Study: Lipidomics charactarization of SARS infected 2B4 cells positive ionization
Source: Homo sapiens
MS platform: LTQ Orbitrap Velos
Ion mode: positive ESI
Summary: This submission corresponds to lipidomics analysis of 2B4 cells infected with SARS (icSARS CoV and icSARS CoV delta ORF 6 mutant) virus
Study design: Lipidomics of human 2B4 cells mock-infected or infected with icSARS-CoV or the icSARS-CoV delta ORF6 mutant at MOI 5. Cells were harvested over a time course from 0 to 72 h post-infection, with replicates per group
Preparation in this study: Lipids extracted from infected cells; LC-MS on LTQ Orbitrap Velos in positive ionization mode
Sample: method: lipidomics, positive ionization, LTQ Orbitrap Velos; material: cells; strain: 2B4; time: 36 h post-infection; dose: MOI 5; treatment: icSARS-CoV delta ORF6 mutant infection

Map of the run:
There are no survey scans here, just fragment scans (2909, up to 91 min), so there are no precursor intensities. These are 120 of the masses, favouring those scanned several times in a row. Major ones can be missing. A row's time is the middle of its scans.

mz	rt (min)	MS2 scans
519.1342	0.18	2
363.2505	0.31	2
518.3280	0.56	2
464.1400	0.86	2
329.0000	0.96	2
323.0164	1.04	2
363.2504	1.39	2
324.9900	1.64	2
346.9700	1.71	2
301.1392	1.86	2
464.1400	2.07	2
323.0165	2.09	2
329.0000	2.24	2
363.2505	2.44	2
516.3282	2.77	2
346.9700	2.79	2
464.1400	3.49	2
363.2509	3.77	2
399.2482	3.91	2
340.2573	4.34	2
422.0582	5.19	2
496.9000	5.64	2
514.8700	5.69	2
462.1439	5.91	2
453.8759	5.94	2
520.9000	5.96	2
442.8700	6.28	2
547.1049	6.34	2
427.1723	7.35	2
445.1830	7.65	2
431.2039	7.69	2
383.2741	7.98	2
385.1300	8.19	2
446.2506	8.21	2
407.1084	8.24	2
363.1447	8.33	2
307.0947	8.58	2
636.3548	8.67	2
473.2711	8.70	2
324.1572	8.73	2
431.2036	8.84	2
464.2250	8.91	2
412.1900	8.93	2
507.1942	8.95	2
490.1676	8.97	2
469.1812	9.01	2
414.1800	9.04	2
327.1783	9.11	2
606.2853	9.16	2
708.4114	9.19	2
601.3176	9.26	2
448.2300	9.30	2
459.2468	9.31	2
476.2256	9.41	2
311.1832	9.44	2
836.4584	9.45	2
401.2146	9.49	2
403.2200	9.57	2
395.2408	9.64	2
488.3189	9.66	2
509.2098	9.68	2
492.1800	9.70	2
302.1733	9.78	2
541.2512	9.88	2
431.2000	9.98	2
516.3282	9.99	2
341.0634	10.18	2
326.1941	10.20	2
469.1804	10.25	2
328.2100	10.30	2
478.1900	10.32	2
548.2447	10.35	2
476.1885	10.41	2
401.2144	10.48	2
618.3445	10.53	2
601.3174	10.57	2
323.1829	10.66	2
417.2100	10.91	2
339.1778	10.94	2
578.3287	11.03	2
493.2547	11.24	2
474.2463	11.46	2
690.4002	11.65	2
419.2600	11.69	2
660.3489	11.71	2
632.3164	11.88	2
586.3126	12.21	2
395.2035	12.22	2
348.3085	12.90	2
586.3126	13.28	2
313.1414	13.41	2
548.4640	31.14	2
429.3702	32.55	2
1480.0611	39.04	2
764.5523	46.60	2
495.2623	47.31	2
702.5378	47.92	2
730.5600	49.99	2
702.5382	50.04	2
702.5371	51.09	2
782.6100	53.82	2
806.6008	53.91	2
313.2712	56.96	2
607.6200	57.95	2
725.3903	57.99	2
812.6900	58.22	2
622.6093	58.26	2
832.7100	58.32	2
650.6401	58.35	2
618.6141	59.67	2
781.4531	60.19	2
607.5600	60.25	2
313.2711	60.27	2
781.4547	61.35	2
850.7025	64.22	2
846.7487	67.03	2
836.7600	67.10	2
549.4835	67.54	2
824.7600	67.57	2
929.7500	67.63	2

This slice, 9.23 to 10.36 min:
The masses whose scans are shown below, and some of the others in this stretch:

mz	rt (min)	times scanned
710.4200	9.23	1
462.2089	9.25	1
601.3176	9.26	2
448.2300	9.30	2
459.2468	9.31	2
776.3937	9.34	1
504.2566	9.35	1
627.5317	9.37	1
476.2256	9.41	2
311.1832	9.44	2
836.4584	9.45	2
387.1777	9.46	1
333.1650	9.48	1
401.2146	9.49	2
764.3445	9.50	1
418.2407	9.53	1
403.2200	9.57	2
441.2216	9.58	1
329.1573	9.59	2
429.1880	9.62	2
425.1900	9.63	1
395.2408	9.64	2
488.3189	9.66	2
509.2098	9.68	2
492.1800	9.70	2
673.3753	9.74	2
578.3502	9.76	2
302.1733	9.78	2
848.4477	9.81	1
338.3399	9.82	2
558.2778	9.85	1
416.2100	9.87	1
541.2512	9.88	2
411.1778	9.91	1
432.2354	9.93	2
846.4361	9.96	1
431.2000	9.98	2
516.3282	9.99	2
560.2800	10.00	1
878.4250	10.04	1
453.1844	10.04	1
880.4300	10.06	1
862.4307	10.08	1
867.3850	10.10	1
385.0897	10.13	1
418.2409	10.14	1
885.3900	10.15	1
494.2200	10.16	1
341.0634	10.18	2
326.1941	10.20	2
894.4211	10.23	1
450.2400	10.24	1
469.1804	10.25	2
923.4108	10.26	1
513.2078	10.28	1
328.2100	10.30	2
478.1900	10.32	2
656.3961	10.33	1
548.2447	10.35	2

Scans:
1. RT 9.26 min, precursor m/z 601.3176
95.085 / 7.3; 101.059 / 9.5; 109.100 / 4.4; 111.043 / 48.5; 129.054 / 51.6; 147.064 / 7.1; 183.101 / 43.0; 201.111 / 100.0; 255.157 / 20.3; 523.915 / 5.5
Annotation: Likely (AA-BD)3 cyclic, O=C1CCCCC(=O)OCCCCOC(=O)CCCCC(=O)OCCCCOC(=O)CCCCC(=O)OCCCCO1 or a close isomer (C30H48O12, [M+H]+). Estimated probability 0.75. Class: Carboxylic acids and derivatives.
Ranked candidates for C30H48O12 [M+H]+:
- (AA-BD)3 cyclic, O=C1CCCCC(=O)OCCCCOC(=O)CCCCC(=O)OCCCCOC(=O)CCCCC(=O)OCCCCO1: 40%
- none of these: 60%
Assigned peaks:
- m/z 95.085 C7H11+
- m/z 101.059 C5H9O2+
- m/z 109.100 C8H13+
- m/z 111.043 C6H7O2+
- m/z 129.054 C6H9O3+
- m/z 147.064 C6H11O4+
- m/z 183.101 C10H15O3+
- m/z 201.111 C10H17O4+
- m/z 255.157 C14H23O4+

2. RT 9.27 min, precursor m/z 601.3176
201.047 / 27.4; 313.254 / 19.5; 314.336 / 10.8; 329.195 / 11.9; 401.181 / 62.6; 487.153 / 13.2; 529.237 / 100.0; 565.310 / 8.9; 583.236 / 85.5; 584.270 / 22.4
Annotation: Ion formula C30H49O12+; adduct and structure open. A better scan would help confirm this. Some main peaks are unassigned, so the spectrum may be mixed.

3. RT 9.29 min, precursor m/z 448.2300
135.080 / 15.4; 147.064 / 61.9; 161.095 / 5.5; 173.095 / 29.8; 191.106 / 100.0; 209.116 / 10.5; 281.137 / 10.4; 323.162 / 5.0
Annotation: Ion C24H34NO7+, likely [M+NH4]+ of C24H30O7; structure open. Estimated probability 0.99. Class: Benzene and substituted derivatives.
Assigned peaks:
- m/z 135.080 C9H11O+
- m/z 147.064 C6H11O4+
- m/z 161.095 C11H13O+
- m/z 173.095 C12H13O+
- m/z 191.106 C12H15O2+
- m/z 209.116 C12H17O3+
- m/z 281.137 C15H21O5+
- m/z 323.162 C21H23O3+

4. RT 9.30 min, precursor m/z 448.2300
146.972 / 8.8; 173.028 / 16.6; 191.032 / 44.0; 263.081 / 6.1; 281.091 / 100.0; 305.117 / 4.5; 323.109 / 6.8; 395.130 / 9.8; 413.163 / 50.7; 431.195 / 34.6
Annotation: Ion formula C24H34NO7+; adduct and structure open. Estimated probability 0.97. Class: Benzene and substituted derivatives. A better scan would help confirm this.
Assigned peaks:
- m/z 191.032 C10H7O4+
- m/z 323.109 C16H19O7+

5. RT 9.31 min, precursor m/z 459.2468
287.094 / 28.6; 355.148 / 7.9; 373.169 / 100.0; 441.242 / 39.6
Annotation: Ion C25H35N2O6+, likely [M+H]+ of C25H34N2O6; structure open. A better scan would help confirm this. Estimated probability 0.90.
Ranked candidates for C25H34N2O6 [M+H]+:
- CC(C)(CO)COC(=O)Nc1ccc(Cc2ccc(NC(=O)OCC(C)(C)CO)cc2)cc1 (in silico): 8%
- O=C(Nc1ccc(Cc2ccc(NC(=O)OCCCCCO)cc2)cc1)OCCCCCO (in silico): 3%
- none of these: 89%
Assigned peaks:
- m/z 355.148 C21H23O5+

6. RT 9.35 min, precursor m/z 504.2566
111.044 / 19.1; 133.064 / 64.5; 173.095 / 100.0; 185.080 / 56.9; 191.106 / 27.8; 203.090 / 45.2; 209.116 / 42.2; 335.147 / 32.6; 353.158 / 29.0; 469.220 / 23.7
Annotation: Ion C27H38NO8+, likely [M+NH4]+ of C27H34O8; structure open. Estimated probability 0.98.
Ranked candidates for C27H34O8 [M+NH4]+:
- CC(C)(c1ccc(OCC(O)COC(=O)CCCCC(=O)O)cc1)c1ccc(OCC2CO2)cc1 (in silico): 18%
- none of these: 82%
Assigned peaks:
- m/z 111.044 C6H7O2+
- m/z 133.064 C9H9O+
- m/z 173.095 C12H13O+
- m/z 185.080 C9H13O4+
- m/z 191.106 C12H15O2+
- m/z 203.090 C9H15O5+
- m/z 209.116 C12H17O3+
- m/z 335.147 C18H23O6+
- m/z 353.158 C18H25O7+
- m/z 469.220 C27H33O7+ loss of H2O + NH3

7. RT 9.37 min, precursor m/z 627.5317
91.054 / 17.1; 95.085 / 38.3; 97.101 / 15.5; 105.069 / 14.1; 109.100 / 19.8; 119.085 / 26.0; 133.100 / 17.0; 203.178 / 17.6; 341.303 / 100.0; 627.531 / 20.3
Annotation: Tentative composition C41H71O4+.
Assigned peaks:
- m/z 91.054 C7H7+
- m/z 95.085 C7H11+
- m/z 97.101 C7H13+
- m/z 105.069 C8H9+
- m/z 109.100 C8H13+
- m/z 119.085 C9H11+
- m/z 133.100 C10H13+
- m/z 203.178 C15H23+
- m/z 341.303 C21H41O3+
- m/z 627.531 C41H71O4+ precursor

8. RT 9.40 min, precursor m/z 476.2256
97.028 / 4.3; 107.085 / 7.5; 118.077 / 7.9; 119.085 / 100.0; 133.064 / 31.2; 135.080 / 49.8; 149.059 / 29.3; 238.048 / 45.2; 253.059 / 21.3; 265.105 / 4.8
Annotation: Ranked ion formulas (unconfirmed): C25H34NO8+, score 0.16. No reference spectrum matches.

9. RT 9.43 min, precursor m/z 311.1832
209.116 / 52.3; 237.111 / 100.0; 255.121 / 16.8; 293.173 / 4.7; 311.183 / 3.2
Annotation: Ion C17H27O5+, likely [M+H]+ of C17H26O5; structure open. Estimated probability 0.83.
Assigned peaks:
- m/z 209.116 C12H17O3+
- m/z 237.111 C13H17O4+ loss of C4H10O
- m/z 255.121 C13H19O5+ loss of C4H8
- m/z 293.173 C17H25O4+ loss of H2O
- m/z 311.183 C17H27O5+ precursor

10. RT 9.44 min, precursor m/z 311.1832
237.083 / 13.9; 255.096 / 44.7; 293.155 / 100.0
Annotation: Tentative composition C17H27O5+. Another ion of the same compound would help confirm this. Some main peaks are unassigned, so the spectrum may be mixed.

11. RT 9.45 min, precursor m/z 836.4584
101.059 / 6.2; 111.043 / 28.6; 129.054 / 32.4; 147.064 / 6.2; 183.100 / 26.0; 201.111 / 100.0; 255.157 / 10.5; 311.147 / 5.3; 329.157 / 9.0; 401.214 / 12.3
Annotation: Ion C40H70NO17+, likely [M+NH4]+ of C40H66O17; structure open. Estimated probability 0.81.
Ranked candidates for C40H66O17 [M+NH4]+:
- O=C(O)CCCCC(=O)OCCCCOC(=O)CCCCC(=O)OCCCCOC(=O)CCCCC(=O)OCCCCOC(=O)CCCCC(=O)OCCCCO (in silico): 20%
- none of these: 80%
Assigned peaks:
- m/z 101.059 C5H9O2+
- m/z 111.043 C6H7O2+
- m/z 129.054 C6H9O3+
- m/z 147.064 C6H11O4+
- m/z 183.100 C10H15O3+
- m/z 201.111 C10H17O4+
- m/z 255.157 C14H23O4+
- m/z 311.147 C16H23O6+
- m/z 329.157 C16H25O7+
- m/z 401.214 C20H33O8+

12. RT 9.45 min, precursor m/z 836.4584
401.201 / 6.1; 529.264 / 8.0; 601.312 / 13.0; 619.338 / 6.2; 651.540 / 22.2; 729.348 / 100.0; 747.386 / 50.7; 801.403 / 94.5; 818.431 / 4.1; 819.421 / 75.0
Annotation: Tentative composition C40H70NO17+. A better scan would help confirm this. Some main peaks are unassigned, so the spectrum may be mixed.

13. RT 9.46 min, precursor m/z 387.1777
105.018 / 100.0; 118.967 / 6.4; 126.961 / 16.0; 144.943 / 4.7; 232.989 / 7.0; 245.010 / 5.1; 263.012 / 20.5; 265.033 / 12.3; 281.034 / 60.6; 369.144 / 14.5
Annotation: Tentative composition C22H27O6+. A better scan would help confirm this. Some main peaks are unassigned, so the spectrum may be mixed.

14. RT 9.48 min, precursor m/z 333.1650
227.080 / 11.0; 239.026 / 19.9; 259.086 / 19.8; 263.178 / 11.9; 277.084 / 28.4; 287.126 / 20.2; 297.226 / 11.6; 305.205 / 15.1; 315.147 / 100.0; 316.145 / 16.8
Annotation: Comes out with scan 9, and the two masses fit one molecule, C17H26O5, as [M+H]+ there and [M+Na]+ here. The ion is then C17H26NaO5+.

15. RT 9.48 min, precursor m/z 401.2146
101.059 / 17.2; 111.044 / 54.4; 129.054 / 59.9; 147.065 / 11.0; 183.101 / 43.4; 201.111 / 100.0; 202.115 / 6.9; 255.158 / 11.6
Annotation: Ion formula C20H33O8+; adduct and structure open. Estimated probability 1.00.
Assigned peaks:
- m/z 101.059 C5H9O2+
- m/z 111.044 C6H7O2+
- m/z 129.054 C6H9O3+
- m/z 147.065 C6H11O4+
- m/z 183.101 C10H15O3+
- m/z 201.111 C10H17O4+
- m/z 255.158 C14H23O4+

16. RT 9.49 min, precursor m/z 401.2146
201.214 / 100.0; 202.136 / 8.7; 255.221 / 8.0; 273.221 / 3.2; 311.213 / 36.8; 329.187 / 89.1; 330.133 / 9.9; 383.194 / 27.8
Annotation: Ion formula C20H33O8+; adduct and structure open. A better scan would help confirm this. Some main peaks are unassigned, so the spectrum may be mixed.

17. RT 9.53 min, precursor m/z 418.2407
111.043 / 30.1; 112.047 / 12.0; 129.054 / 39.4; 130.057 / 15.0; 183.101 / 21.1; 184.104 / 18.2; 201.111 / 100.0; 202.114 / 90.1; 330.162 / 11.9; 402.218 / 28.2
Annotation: Ion formula C20H36NO8+; adduct and structure open. Estimated probability 0.99.
Assigned peaks:
- m/z 111.043 C6H7O2+
- m/z 129.054 C6H9O3+
- m/z 183.101 C10H15O3+
- m/z 201.111 C10H17O4+

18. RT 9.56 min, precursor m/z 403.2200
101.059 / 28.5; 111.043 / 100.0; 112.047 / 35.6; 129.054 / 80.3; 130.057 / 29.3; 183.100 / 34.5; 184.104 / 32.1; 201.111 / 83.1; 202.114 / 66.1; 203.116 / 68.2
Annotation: Tentative composition C20H33O8+. The selected precursor is its M+2 isotope peak. Estimated probability 0.80.

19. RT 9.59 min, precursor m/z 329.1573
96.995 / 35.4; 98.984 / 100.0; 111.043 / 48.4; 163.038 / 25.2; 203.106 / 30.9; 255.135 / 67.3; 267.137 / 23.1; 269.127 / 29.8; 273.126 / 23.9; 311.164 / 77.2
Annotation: No formula scored well. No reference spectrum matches.

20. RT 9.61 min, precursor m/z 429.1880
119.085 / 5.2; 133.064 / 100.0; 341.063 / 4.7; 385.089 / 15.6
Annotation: Ion C24H29O7+, likely [M+H]+ of C24H28O7; structure open. Estimated probability 0.71.
Assigned peaks:
- m/z 119.085 C9H11+
- m/z 133.064 C9H9O+

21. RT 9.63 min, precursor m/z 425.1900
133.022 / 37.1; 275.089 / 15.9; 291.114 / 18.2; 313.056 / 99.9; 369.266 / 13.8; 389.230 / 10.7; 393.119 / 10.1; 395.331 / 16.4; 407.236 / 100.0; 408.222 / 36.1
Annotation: Tentative composition C20H34NaO6S+. Another ion of the same compound would help confirm this.

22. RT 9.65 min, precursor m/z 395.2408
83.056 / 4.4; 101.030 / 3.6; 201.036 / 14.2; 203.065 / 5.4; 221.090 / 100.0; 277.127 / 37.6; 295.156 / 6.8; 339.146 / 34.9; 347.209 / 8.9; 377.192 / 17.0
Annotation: Tentative composition C22H35O6+. Another ion of the same compound would help confirm this. Some main peaks are unassigned, so the spectrum may be mixed.

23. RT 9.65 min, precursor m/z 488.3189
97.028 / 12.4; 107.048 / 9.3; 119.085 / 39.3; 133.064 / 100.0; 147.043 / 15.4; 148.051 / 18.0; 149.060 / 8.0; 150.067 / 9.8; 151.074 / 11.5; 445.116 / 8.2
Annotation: Ranked ion formulas (unconfirmed): C25H46NO8+, score 0.19. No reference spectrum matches.

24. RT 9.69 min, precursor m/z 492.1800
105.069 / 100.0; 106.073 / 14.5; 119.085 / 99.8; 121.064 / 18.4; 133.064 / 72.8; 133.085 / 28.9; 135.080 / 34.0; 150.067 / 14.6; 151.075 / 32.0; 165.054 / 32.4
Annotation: Ranked ion formulas (unconfirmed): C31H26NO5+, score 0.20. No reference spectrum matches.

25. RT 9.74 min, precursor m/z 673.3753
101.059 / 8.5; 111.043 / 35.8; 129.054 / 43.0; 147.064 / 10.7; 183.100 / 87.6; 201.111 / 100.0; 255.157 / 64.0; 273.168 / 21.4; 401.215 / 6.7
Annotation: Ion C34H57O13+, likely [M+H]+ of C34H56O13; structure open. Estimated probability 0.81.
Assigned peaks:
- m/z 101.059 C5H9O2+
- m/z 111.043 C6H7O2+
- m/z 129.054 C6H9O3+
- m/z 147.064 C6H11O4+
- m/z 183.100 C10H15O3+
- m/z 201.111 C10H17O4+
- m/z 255.157 C14H23O4+
- m/z 273.168 C14H25O5+
- m/z 401.215 C20H33O8+

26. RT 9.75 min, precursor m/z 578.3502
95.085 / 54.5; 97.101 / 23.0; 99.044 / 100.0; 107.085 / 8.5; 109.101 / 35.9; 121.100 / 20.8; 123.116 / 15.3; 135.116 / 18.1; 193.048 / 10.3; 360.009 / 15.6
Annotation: Small ions: 97.101 C7H13+. No formula scored well. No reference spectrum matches.

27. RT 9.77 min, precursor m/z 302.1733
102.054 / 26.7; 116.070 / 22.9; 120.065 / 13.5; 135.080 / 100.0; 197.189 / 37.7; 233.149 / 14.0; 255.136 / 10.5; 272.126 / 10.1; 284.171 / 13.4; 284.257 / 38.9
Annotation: Tentative composition C18H24NO3+. Estimated probability 0.66.
Assigned peaks:
- m/z 135.080 C9H11O+
- m/z 255.136 C17H19O2+ loss of CH5NO
- m/z 272.126 C16H18NO3+ loss of C2H6

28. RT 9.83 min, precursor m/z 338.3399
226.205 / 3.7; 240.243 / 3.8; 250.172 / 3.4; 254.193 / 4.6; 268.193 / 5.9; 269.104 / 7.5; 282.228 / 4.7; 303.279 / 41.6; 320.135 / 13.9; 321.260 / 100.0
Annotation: Ion formula C22H44NO+; adduct and structure open. A better scan would help confirm this. Some main peaks are unassigned, so the spectrum may be mixed.

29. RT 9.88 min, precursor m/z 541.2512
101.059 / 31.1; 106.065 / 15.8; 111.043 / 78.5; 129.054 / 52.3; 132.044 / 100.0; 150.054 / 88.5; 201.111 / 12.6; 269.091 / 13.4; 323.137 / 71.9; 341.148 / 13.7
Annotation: Tentative composition C29H37N2O8+. Another ion of the same compound would help confirm this. Estimated probability 0.78.
Assigned peaks:
- m/z 101.059 C5H9O2+
- m/z 106.065 C7H8N+
- m/z 111.043 C6H7O2+
- m/z 129.054 C6H9O3+
- m/z 132.044 C8H6NO+
- m/z 150.054 C8H8NO2+
- m/z 201.111 C10H17O4+
- m/z 269.091 C15H13N2O3+
- m/z 323.137 C19H19N2O3+
- m/z 341.148 C19H21N2O4+

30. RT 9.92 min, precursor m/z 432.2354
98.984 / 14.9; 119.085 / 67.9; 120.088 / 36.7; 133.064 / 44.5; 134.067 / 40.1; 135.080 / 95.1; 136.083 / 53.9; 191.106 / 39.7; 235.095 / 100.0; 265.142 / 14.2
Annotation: Tentative composition C24H34NO6+. A better scan would help confirm this. Estimated probability 0.77.
Assigned peaks:
- m/z 119.085 C9H11+
- m/z 133.064 C9H9O+
- m/z 135.080 C9H11O+
- m/z 191.106 C12H15O2+
- m/z 235.095 C13H15O4+
- m/z 265.142 C15H21O4+

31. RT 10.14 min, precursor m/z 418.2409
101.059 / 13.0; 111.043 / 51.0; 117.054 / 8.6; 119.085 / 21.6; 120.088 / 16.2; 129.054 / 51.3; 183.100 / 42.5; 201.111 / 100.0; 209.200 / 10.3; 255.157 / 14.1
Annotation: Ion formula C20H36NO8+; adduct and structure open. Estimated probability 1.00.
Assigned peaks:
- m/z 101.059 C5H9O2+
- m/z 111.043 C6H7O2+
- m/z 117.054 C5H9O3+
- m/z 119.085 C9H11+
- m/z 129.054 C6H9O3+
- m/z 183.100 C10H15O3+
- m/z 201.111 C10H17O4+
- m/z 255.157 C14H23O4+

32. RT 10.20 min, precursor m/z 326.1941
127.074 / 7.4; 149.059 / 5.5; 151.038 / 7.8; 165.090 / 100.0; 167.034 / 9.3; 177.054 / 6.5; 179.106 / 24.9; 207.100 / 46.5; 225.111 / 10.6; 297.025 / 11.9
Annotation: Ion C17H28NO5+, likely [M+NH4]+ of C17H24O5; structure open. A better scan would help confirm this. Estimated probability 0.80.
Ranked candidates for C17H24O5 [M+NH4]+:
- CC(=O)C1(O)C(O)=C(C(=O)CC(C)C)C(=O)C1CC=C(C)C: 13%
- none of these: 87%
Assigned peaks:
- m/z 127.074 C7H11O2+
- m/z 149.059 C9H9O2+
- m/z 151.038 C8H7O3+
- m/z 165.090 C10H13O2+
- m/z 167.034 C8H7O4+
- m/z 177.054 C10H9O3+
- m/z 179.106 C11H15O2+
- m/z 207.100 C12H15O3+
- m/z 225.111 C12H17O4+

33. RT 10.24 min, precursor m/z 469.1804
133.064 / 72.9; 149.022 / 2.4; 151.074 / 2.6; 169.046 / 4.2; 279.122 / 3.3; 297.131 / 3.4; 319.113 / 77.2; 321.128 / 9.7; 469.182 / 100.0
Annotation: Ion C24H30NaO8+, likely [M+Na]+ of C24H30O8; structure open. Estimated probability 0.83.
Assigned peaks:
- m/z 133.064 C9H9O+
- m/z 169.046 C6H10NaO4+
- m/z 469.182 C24H30NaO8+ precursor

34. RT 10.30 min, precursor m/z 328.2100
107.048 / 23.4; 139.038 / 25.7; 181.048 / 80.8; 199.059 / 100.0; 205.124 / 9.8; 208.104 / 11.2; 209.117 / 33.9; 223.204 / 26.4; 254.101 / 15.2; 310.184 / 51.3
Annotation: Ion C17H30NO5+, likely [M+NH4]+ of C17H26O5; structure open. Estimated probability 0.84.
Assigned peaks:
- m/z 107.048 C7H7O+
- m/z 139.038 C7H7O3+
- m/z 199.059 C9H11O5+
- m/z 209.117 C12H17O3+
- m/z 223.204 C15H27O+

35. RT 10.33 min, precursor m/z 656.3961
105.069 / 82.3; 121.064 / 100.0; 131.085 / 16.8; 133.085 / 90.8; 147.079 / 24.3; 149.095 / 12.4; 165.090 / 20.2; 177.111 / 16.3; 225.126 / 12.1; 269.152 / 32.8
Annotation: Ion C34H58NO11+, likely [M+NH4]+ of C34H54O11; structure open. Estimated probability 0.94.
Ranked candidates for C34H54O11 [M+NH4]+:
- CC(c1ccccc1)c1ccc(OCCOCCOCCOCCOCCOCCOCCOCCOCCOCCO)cc1 (in silico): 8%
- CC(c1ccccc1)c1ccccc1OCCOCCOCCOCCOCCOCCOCCOCCOCCOCCO (in silico): 3%
- none of these: 89%
Assigned peaks:
- m/z 105.069 C8H9+
- m/z 121.064 C8H9O+
- m/z 131.085 C10H11+
- m/z 133.085 C6H13O3+
- m/z 147.079 C10H11O+
- m/z 149.095 C10H13O+
- m/z 165.090 C10H13O2+
- m/z 177.111 C8H17O4+
- m/z 225.126 C16H17O+
- m/z 269.152 C18H21O2+

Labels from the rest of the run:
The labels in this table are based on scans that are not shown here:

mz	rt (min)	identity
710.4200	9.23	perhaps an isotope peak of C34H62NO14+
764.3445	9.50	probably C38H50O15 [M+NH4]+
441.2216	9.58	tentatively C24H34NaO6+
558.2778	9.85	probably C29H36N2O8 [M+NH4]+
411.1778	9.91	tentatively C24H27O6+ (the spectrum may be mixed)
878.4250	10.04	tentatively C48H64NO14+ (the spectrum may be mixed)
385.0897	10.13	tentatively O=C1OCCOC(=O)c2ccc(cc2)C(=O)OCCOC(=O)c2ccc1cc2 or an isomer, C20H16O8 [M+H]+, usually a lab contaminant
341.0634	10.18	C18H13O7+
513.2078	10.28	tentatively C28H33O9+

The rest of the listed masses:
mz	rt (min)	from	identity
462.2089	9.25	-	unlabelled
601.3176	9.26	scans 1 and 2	likely (AA-BD)3 cyclic or an isomer, C30H48O12 [M+H]+, usually a lab contaminant
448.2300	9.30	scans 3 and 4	probably C24H30O7 [M+NH4]+
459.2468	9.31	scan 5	probably C25H34N2O6 [M+H]+
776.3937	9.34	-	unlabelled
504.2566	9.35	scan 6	probably C27H34O8 [M+NH4]+
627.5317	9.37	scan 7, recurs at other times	tentatively C41H71O4+ (perhaps background, or a peak's tail)
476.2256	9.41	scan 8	unlabelled
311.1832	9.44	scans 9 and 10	probably C17H26O5 [M+H]+
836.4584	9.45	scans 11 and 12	probably C40H66O17 [M+NH4]+
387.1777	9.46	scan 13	tentatively C22H27O6+ (the spectrum may be mixed)
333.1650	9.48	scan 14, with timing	probably [M+Na]+ of the molecule that gives 311.1832 (C17H26O5)
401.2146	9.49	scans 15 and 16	C20H33O8+
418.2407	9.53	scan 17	C20H36NO8+
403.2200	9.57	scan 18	perhaps an isotope peak of C20H33O8+
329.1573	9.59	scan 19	unlabelled
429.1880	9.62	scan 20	probably C24H28O7 [M+H]+
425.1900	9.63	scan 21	tentatively C20H34NaO6S+
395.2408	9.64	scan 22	tentatively C22H35O6+ (the spectrum may be mixed)
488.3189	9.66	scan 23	unlabelled
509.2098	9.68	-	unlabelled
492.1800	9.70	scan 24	unlabelled
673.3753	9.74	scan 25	probably C34H56O13 [M+H]+
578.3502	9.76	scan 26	unlabelled
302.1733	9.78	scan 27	tentatively C18H24NO3+
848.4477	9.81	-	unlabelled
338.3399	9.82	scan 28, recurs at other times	probably C22H44NO+ (the spectrum may be mixed) (perhaps background, or a peak's tail)
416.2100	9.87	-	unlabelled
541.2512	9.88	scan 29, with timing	probably [M+H]+ of the molecule that gives 558.2778 (C29H36N2O8)
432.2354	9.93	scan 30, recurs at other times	tentatively C24H34NO6+ (perhaps background, or a peak's tail)
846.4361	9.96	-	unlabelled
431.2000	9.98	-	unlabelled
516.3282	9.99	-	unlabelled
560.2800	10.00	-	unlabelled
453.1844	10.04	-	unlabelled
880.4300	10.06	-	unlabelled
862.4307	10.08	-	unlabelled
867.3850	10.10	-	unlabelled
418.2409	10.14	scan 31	C20H36NO8+
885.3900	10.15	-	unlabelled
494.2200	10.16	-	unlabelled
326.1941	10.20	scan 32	probably C17H24O5 [M+NH4]+
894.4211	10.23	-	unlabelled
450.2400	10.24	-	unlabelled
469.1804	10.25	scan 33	probably C24H30O8 [M+Na]+
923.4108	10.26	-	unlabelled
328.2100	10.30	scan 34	probably C17H26O5 [M+NH4]+
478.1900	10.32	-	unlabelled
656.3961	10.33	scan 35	probably C34H54O11 [M+NH4]+
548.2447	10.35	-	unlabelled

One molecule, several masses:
- At 9.44 min, 2 masses probably come from one molecule, C17H26O5: 311.1832 [M+H]+ and 333.1650 [M+Na]+.
- At 9.85 min, 2 masses probably come from one molecule, C29H36N2O8: 558.2778 [M+NH4]+ and 541.2512 [M+H]+.